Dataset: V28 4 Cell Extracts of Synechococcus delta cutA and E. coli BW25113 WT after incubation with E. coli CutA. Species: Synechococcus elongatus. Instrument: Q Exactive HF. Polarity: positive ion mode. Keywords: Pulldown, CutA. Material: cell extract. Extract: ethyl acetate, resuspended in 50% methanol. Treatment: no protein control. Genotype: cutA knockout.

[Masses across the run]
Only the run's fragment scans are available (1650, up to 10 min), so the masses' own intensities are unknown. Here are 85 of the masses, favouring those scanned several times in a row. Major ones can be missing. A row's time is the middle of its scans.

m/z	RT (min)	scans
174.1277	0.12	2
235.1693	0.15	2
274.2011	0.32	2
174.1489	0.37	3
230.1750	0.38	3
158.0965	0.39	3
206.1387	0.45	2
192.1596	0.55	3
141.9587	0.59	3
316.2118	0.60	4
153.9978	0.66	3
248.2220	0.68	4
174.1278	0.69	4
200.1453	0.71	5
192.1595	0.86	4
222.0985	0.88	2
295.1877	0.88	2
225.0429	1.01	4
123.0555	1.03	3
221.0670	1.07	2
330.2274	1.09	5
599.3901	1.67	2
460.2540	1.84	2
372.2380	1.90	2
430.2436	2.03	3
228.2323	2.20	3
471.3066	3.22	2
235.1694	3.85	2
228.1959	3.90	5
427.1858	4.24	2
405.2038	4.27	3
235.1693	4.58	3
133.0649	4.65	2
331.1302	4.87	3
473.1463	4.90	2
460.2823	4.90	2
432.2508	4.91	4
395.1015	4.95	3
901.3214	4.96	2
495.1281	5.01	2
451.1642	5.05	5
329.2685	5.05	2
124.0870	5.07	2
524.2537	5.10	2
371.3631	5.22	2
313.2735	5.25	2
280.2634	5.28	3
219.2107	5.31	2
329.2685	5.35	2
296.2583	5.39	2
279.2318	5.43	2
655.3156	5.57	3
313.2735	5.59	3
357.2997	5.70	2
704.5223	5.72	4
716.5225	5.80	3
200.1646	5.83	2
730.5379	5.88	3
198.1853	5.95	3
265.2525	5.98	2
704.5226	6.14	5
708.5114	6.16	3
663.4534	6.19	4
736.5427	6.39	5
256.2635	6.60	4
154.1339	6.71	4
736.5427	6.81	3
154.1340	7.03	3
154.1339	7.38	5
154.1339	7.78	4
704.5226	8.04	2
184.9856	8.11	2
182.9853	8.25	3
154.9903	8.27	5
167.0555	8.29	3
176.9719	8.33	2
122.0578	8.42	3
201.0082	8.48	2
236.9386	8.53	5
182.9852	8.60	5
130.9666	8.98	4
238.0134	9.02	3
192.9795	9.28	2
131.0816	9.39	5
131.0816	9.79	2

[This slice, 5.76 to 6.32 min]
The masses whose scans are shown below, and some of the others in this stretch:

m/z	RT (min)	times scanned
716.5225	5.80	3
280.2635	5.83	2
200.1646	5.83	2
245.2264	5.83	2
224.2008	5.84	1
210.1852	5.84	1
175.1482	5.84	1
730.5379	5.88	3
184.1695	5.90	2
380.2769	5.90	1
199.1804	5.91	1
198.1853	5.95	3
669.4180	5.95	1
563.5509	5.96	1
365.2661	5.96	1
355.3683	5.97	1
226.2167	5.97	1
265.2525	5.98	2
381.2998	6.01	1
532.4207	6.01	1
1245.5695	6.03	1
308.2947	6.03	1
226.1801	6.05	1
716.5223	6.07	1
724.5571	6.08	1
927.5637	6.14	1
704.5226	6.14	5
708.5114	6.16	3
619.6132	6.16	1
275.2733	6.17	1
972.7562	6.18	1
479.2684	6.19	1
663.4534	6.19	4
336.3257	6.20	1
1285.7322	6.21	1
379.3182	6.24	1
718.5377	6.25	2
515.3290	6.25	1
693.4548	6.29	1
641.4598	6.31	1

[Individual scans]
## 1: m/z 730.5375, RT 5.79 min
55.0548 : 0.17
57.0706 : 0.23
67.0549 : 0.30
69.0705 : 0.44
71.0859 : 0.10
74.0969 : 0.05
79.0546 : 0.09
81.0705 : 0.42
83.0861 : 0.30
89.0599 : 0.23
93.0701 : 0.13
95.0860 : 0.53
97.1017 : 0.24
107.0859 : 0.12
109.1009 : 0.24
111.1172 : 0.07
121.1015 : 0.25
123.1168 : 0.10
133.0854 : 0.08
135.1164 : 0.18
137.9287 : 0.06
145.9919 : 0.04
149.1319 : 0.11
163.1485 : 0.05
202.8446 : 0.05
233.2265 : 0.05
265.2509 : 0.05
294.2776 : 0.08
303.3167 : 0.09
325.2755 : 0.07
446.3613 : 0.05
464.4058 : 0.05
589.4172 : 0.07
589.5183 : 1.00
PE 35:2, C40H76NO8P, [M+H]+; phosphatidylethanolamine by its class-specific fragments. Sum composition; the individual chains are not resolved.
Fragment ions: 325.2755 C20H37O3+; 233.2265 C17H29+; 163.1485 C12H19+; 135.1164 C10H15+; 123.1168 C9H15+; 121.1015 C9H13+; 111.1172 C8H15+; 109.1009 C8H13+; 107.0859 C8H11+; 97.1017 C7H13+; 95.0860 C7H11+; 93.0701 C7H9+; 83.0861 C6H11+; 81.0705 C6H9+; 79.0546 C6H7+; 74.0969 C4H12N+; 71.0859 C5H11+; 69.0705 C5H9+; 67.0549 C5H7+; 57.0706 C4H9+; 55.0548 C4H7+

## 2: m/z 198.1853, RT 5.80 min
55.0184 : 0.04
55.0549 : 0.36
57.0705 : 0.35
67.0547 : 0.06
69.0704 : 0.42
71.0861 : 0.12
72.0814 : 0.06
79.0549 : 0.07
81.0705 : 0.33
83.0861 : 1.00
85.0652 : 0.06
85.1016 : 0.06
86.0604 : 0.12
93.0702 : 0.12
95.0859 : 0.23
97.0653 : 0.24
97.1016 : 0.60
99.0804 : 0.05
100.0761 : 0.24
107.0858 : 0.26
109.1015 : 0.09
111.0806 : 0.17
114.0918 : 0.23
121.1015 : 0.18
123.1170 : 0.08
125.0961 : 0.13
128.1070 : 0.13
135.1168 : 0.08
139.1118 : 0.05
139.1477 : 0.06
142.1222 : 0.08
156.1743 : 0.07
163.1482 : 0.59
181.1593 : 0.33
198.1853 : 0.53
The ion is C12H24NO+. (p = 1.00).
Fragment ions: 198.1853 C12H24NO+ precursor; 181.1593 C12H21O+ loss of NH3; 163.1482 C12H19+ loss of H2O + NH3; 156.1743 C10H22N+ loss of C2H2O; 142.1222 C8H16NO+ loss of C4H8; 139.1477 C10H19+ loss of C2H5NO; 139.1118 C9H15O+ loss of C3H9N; 135.1168 C10H15+; 128.1070 C7H14NO+ loss of C5H10; 125.0961 C8H13O+ loss of C4H11N; 123.1170 C9H15+ loss of C3H9NO; 121.1015 C9H13+; 114.0918 C6H12NO+ loss of C6H12; 111.0806 C7H11O+ loss of C5H13N; 109.1015 C8H13+ loss of C4H11NO; 107.0858 C8H11+; 100.0761 C5H10NO+ loss of C7H14; 99.0804 C6H11O+ loss of C6H13N; 97.1016 C7H13+; 97.0653 C6H9O+; 95.0859 C7H11+; 93.0702 C7H9+; 86.0604 C4H8NO+; 85.1016 C6H13+; 85.0652 C5H9O+; 83.0861 C6H11+; 81.0705 C6H9+; 79.0549 C6H7+; 72.0814 C4H10N+; 71.0861 C5H11+; 69.0704 C5H9+; 67.0547 C5H7+; 57.0705 C4H9+; 55.0549 C4H7+; 55.0184 C3H3O+

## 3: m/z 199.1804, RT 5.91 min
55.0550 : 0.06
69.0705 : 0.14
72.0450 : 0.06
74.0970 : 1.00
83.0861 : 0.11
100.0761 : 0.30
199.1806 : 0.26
Ion C11H23N2O+, likely [M+H]+ of C11H22N2O; structure open. (p = 0.95). Class: Organic carbonic acids and derivatives.
Candidates for C11H22N2O [M+H]+, with the chance of each: 3-cyclohexyl-1,1-diethylurea, CCN(CC)C(=O)NC1CCCCC1: 0.20; none of these: 0.80
Fragment ions: 199.1806 C11H23N2O+ precursor; 100.0761 C5H10NO+ loss of C6H13N; 83.0861 C6H11+; 74.0970 C4H12N+; 72.0450 C3H6NO+; 69.0705 C5H9+; 55.0550 C4H7+

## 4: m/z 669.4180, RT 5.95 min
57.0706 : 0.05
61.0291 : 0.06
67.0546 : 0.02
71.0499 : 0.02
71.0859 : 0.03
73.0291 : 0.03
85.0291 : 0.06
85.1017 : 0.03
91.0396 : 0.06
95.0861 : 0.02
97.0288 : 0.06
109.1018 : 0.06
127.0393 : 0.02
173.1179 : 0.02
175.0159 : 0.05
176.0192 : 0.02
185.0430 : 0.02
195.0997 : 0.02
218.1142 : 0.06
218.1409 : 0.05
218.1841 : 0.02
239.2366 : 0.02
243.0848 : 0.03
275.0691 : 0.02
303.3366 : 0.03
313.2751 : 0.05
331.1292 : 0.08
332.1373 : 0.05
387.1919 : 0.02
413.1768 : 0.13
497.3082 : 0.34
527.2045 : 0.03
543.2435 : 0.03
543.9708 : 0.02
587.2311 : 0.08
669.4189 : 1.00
Ion C34H62NaO11+, likely [M+Na]+ of C34H62O11; structure open.

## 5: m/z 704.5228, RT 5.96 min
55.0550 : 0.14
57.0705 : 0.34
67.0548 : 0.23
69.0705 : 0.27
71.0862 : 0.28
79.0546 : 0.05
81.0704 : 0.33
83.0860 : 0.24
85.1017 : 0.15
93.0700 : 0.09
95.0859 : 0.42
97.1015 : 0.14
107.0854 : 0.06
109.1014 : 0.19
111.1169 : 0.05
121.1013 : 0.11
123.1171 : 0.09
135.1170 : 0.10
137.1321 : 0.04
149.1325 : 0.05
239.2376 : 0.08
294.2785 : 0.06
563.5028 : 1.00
[M+H]+ of PE 33:1, C38H74NO8P (rule-based lipid annotation).
Fragment ions: 239.2376 C16H31O+; 149.1325 C11H17+; 137.1321 C10H17+; 135.1170 C10H15+; 123.1171 C9H15+; 121.1013 C9H13+; 111.1169 C8H15+; 109.1014 C8H13+; 107.0854 C8H11+; 97.1015 C7H13+; 95.0859 C7H11+; 93.0700 C7H9+; 85.1017 C6H13+; 83.0860 C6H11+; 81.0704 C6H9+; 79.0546 C6H7+; 71.0862 C5H11+; 69.0705 C5H9+; 67.0548 C5H7+; 57.0705 C4H9+; 55.0550 C4H7+

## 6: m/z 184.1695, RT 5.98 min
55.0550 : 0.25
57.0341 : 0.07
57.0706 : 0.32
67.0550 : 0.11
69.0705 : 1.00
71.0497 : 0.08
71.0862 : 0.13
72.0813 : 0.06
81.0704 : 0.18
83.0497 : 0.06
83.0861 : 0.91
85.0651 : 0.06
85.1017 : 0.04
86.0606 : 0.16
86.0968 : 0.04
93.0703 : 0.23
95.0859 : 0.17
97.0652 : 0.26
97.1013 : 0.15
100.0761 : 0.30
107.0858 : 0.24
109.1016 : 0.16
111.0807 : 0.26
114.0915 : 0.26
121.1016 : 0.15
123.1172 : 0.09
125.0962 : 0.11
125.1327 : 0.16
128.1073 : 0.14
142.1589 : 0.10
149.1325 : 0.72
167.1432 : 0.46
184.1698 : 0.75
The ion is C11H22NO+. (p = 0.99).
Fragment ions: 184.1698 C11H22NO+ precursor; 167.1432 C11H19O+ loss of NH3; 149.1325 C11H17+ loss of H2O + NH3; 142.1589 C9H20N+ loss of C2H2O; 128.1073 C7H14NO+ loss of C4H8; 125.1327 C9H17+ loss of C2H5NO; 125.0962 C8H13O+ loss of C3H9N; 123.1172 C9H15+ loss of C2H7NO; 121.1016 C9H13+; 114.0915 C6H12NO+ loss of C5H10; 111.0807 C7H11O+ loss of C4H11N; 109.1016 C8H13+ loss of C3H9NO; 107.0858 C8H11+; 100.0761 C5H10NO+ loss of C6H12; 97.1013 C7H13+ loss of C4H9NO; 97.0652 C6H9O+ loss of C5H13N; 95.0859 C7H11+ loss of C4H11NO; 93.0703 C7H9+; 86.0968 C5H12N+ loss of C6H10O; 86.0606 C4H8NO+ loss of C7H14; 85.1017 C6H13+ loss of C5H9NO; 85.0651 C5H9O+ loss of C6H13N; 83.0861 C6H11+; 83.0497 C5H7O+; 81.0704 C6H9+; 72.0813 C4H10N+; 71.0862 C5H11+; 71.0497 C4H7O+; 69.0705 C5H9+; 67.0550 C5H7+; 57.0706 C4H9+; 57.0341 C3H5O+; 55.0550 C4H7+

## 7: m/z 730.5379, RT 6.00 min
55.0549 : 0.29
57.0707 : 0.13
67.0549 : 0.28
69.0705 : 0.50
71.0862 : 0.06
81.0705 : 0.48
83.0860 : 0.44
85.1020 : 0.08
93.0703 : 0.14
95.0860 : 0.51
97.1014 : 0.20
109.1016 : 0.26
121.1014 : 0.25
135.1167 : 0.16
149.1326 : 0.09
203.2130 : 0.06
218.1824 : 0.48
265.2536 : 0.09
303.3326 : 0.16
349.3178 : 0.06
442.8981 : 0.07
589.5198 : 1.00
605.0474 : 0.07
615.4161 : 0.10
Level 3: PE 35:2 | C40H76NO8P | [M+H]+.
Fragment ions: 589.5198 C38H69O4+; 265.2536 C18H33O+; 149.1326 C11H17+; 135.1167 C10H15+; 121.1014 C9H13+; 109.1016 C8H13+; 97.1014 C7H13+; 95.0860 C7H11+; 93.0703 C7H9+; 85.1020 C6H13+; 83.0860 C6H11+; 81.0705 C6H9+; 71.0862 C5H11+; 69.0705 C5H9+; 67.0549 C5H7+; 57.0707 C4H9+; 55.0549 C4H7+

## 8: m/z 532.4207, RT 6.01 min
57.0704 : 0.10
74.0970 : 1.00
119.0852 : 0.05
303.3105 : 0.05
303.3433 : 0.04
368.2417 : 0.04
Tentative formulas, best first: C29H58NO7+, score 0.62. Under C29H58NO7+: peaks explained: 119.0852 C9H11+, 57.0704 C4H9+.

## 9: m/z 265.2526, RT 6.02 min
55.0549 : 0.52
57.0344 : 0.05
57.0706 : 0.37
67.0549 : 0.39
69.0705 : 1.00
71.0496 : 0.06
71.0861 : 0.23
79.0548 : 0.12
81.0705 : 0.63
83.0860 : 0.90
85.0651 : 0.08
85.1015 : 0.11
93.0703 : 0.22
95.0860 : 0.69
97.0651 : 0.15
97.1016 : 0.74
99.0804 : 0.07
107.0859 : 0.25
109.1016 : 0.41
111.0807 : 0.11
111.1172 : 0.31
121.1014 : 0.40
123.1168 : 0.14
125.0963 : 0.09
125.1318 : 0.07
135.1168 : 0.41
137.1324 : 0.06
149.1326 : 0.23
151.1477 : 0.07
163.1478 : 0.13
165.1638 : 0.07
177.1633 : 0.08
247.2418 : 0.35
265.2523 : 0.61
The ion is C18H33O+. (p = 1.00). Class: Fatty Acyls.
Fragment ions: 265.2523 C18H33O+ precursor; 165.1638 C12H21+; 163.1478 C12H19+; 151.1477 C11H19+; 149.1326 C11H17+; 137.1324 C10H17+; 135.1168 C10H15+; 125.0963 C8H13O+; 123.1168 C9H15+; 121.1014 C9H13+; 111.1172 C8H15+; 111.0807 C7H11O+; 109.1016 C8H13+; 107.0859 C8H11+; 99.0804 C6H11O+; 97.1016 C7H13+; 97.0651 C6H9O+; 95.0860 C7H11+; 93.0703 C7H9+; 85.1015 C6H13+; 85.0651 C5H9O+; 83.0860 C6H11+; 81.0705 C6H9+; 79.0548 C6H7+; 71.0861 C5H11+; 71.0496 C4H7O+; 69.0705 C5H9+; 67.0549 C5H7+; 57.0706 C4H9+; 57.0344 C3H5O+; 55.0549 C4H7+

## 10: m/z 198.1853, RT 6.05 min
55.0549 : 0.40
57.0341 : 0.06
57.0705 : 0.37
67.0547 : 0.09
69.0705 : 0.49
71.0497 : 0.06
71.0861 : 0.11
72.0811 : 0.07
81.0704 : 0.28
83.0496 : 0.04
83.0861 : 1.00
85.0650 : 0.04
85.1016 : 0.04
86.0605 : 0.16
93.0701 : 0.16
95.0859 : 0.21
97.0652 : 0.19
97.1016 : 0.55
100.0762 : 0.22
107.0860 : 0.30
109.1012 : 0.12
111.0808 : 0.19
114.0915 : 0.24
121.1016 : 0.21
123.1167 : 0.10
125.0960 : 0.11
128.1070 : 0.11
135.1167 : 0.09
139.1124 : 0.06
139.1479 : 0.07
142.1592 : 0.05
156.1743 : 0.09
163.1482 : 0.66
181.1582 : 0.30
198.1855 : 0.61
The ion is C12H24NO+. (p = 1.00). Class: Fatty Acyls.
Candidates for C12H25NO2 [M+H-H2O]+, with the chance of each: 3-hydroxydodecanamide, CCCCCCCCCC(O)CC(N)=O: 0.07; CCCCCCC(O)CCCCC(N)=O (in silico): 0.03; none of these: 0.90
Fragment ions: 198.1855 C12H24NO+ precursor; 163.1482 C12H19+ loss of H2O + NH3; 156.1743 C10H22N+ loss of C2H2O; 142.1592 C9H20N+ loss of C3H4O; 139.1479 C10H19+ loss of C2H5NO; 139.1124 C9H15O+ loss of C3H9N; 135.1167 C10H15+; 128.1070 C7H14NO+ loss of C5H10; 125.0960 C8H13O+ loss of C4H11N; 123.1167 C9H15+ loss of C3H9NO; 121.1016 C9H13+; 114.0915 C6H12NO+ loss of C6H12; 111.0808 C7H11O+ loss of C5H13N; 109.1012 C8H13+ loss of C4H11NO; 107.0860 C8H11+; 100.0762 C5H10NO+ loss of C7H14; 97.1016 C7H13+; 97.0652 C6H9O+; 95.0859 C7H11+; 93.0701 C7H9+; 86.0605 C4H8NO+; 85.1016 C6H13+; 85.0650 C5H9O+; 83.0861 C6H11+; 83.0496 C5H7O+; 81.0704 C6H9+; 72.0811 C4H10N+; 71.0861 C5H11+; 71.0497 C4H7O+; 69.0705 C5H9+; 67.0547 C5H7+; 57.0705 C4H9+; 57.0341 C3H5O+; 55.0549 C4H7+

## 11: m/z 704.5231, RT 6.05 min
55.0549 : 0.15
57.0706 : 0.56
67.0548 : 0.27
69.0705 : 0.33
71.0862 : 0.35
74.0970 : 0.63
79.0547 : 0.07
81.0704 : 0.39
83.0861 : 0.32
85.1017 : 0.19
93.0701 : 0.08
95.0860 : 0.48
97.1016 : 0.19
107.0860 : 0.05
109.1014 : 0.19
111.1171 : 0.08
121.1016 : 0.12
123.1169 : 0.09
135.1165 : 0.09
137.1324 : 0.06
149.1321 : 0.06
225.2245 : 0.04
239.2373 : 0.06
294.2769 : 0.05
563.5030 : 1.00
Fragments are those of a phosphatidylethanolamine. Mass fits PE 33:1, C38H74NO8P, as [M+H]+.
Fragment ions: 239.2373 C16H31O+; 149.1321 C11H17+; 137.1324 C10H17+; 135.1165 C10H15+; 123.1169 C9H15+; 121.1016 C9H13+; 111.1171 C8H15+; 109.1014 C8H13+; 107.0860 C8H11+; 97.1016 C7H13+; 95.0860 C7H11+; 93.0701 C7H9+; 85.1017 C6H13+; 83.0861 C6H11+; 81.0704 C6H9+; 79.0547 C6H7+; 74.0970 C4H12N+; 71.0862 C5H11+; 69.0705 C5H9+; 67.0548 C5H7+; 57.0706 C4H9+; 55.0549 C4H7+

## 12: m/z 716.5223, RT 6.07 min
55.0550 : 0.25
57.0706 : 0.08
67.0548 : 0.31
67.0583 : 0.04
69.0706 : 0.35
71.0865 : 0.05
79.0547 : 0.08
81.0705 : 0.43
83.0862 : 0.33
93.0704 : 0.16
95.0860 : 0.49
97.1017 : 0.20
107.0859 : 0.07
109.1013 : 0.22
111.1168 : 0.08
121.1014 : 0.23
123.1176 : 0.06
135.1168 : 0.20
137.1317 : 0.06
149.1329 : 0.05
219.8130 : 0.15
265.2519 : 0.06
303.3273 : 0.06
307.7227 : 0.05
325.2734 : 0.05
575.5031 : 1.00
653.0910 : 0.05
Lipid: PE 34:2 (C39H74NO8P, [M+H]+).
Fragment ions: 149.1329 C11H17+; 135.1168 C10H15+; 123.1176 C9H15+; 121.1014 C9H13+; 111.1168 C8H15+; 109.1013 C8H13+; 107.0859 C8H11+; 97.1017 C7H13+; 95.0860 C7H11+; 93.0704 C7H9+; 83.0862 C6H11+; 81.0705 C6H9+; 79.0547 C6H7+; 71.0865 C5H11+; 69.0706 C5H9+; 67.0548 C5H7+; 57.0706 C4H9+; 55.0550 C4H7+

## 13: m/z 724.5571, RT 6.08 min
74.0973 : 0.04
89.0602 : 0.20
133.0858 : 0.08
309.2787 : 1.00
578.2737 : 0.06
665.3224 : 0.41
Ion C38H78NO11+, likely [M+NH4]+ of C38H74O11; structure open.

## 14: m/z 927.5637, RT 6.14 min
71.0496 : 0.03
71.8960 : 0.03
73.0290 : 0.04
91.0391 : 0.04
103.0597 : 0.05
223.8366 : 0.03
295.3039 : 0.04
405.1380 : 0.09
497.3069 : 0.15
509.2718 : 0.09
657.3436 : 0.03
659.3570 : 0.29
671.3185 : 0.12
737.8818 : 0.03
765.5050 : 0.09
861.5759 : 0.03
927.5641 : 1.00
Low-mass fragments fit 91.0391 C3H7O3+, 73.0290 C3H5O2+, 71.0496 C4H7O+.

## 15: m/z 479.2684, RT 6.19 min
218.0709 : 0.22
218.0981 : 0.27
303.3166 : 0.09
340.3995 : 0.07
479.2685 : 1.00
Best ion formula, uncertain: C28H41NaO3P+. This ion alone may not settle the call.

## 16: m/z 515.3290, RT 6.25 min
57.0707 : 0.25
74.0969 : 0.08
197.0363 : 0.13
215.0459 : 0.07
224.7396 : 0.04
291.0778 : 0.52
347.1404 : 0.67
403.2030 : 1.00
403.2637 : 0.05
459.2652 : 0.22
Ion C31H48O4P+, likely [M+H]+ of C31H47O4P; structure open.

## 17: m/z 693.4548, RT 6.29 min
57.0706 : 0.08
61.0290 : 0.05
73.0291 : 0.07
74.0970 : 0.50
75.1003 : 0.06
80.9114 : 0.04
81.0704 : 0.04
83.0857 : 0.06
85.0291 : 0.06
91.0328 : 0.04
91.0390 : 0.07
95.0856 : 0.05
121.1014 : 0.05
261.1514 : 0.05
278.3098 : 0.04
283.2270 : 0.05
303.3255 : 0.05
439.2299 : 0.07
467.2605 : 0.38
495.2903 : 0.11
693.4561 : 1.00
Low-mass fragments fit 121.1014 C9H13+, 95.0856 C7H11+, 91.0390 C3H7O3+, 85.0291 C4H5O2+, 83.0857 C6H11+, 81.0704 C6H9+, 74.0970 C4H12N+, 73.0291 C3H5O2+, 61.0290 C2H5O2+.

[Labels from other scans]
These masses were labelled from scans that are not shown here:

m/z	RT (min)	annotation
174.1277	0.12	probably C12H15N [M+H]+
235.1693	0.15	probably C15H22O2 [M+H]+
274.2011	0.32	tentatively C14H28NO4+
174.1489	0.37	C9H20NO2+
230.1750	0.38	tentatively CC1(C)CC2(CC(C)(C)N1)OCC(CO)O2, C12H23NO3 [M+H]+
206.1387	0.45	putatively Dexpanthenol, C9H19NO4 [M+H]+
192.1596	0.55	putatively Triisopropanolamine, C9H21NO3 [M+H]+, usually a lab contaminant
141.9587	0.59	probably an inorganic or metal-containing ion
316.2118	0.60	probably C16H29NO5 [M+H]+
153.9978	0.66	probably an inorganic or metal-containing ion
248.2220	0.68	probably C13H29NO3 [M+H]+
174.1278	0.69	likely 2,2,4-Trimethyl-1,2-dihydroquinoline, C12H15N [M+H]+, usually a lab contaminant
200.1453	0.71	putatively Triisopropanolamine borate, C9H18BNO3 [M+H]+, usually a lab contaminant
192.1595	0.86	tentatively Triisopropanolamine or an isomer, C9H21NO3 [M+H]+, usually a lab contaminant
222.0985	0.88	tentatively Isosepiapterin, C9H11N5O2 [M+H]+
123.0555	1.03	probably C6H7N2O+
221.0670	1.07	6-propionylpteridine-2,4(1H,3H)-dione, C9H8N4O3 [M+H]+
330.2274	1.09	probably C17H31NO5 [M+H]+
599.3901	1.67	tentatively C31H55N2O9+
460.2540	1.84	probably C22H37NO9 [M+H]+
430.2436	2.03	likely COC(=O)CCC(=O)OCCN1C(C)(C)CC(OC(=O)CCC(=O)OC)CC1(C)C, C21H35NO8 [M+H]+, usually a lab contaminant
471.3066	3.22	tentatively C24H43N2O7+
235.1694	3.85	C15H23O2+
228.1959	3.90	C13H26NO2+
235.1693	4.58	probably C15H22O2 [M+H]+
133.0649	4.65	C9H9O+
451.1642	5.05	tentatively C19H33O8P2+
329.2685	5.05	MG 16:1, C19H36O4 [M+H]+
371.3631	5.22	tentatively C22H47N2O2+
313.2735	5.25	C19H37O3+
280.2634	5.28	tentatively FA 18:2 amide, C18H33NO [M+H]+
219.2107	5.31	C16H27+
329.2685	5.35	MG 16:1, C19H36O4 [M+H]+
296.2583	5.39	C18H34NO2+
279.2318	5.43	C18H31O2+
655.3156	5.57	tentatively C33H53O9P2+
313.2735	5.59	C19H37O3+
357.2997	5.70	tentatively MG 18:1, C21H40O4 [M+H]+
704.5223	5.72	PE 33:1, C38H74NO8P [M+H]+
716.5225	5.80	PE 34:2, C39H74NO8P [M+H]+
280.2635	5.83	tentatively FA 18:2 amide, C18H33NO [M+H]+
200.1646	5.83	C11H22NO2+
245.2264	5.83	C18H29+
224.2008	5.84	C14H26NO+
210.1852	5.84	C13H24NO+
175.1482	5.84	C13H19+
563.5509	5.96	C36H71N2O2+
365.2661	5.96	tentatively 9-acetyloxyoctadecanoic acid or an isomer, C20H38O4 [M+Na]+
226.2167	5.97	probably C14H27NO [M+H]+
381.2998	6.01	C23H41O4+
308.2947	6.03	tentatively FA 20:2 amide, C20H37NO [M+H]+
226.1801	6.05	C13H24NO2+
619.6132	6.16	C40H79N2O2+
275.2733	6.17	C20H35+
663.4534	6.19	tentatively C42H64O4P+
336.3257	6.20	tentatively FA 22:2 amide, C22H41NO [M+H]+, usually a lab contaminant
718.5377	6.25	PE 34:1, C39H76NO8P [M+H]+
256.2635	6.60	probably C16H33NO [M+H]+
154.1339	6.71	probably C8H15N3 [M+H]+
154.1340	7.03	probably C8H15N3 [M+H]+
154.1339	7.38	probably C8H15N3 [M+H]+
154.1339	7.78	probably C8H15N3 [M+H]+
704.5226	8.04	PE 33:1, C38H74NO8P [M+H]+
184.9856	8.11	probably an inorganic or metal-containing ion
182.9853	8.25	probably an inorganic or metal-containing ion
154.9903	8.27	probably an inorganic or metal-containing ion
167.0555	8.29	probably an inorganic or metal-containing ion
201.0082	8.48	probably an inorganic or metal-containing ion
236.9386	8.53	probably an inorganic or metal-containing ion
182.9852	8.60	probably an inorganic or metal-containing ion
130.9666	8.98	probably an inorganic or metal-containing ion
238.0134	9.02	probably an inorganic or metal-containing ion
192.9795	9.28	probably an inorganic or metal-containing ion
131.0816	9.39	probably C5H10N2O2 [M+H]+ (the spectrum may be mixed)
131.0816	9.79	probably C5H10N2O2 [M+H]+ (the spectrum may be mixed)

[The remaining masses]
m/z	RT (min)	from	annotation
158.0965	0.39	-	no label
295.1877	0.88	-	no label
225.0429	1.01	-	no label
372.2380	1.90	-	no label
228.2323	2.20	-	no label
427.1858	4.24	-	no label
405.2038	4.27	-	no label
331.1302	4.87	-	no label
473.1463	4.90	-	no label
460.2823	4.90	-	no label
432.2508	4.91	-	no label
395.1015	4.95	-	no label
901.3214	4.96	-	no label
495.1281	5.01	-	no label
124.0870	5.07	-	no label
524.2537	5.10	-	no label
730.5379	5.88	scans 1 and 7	PE 35:2, C40H76NO8P [M+H]+
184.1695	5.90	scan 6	C11H22NO+
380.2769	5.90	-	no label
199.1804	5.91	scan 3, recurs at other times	probably C11H22N2O [M+H]+ (perhaps background, or a peak's tail)
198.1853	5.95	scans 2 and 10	C12H24NO+
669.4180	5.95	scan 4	probably C34H62O11 [M+Na]+
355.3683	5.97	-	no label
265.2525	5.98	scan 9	C18H33O+
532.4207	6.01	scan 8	no label
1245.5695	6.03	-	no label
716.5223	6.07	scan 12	PE 34:2, C39H74NO8P [M+H]+
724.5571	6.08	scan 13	probably C38H74O11 [M+NH4]+
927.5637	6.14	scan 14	no label
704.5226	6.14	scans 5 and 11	PE 33:1, C38H74NO8P [M+H]+
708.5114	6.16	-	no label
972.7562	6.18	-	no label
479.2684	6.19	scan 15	tentatively C28H41NaO3P+
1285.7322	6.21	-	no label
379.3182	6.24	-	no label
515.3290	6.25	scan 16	probably C31H47O4P [M+H]+
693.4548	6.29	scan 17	no label
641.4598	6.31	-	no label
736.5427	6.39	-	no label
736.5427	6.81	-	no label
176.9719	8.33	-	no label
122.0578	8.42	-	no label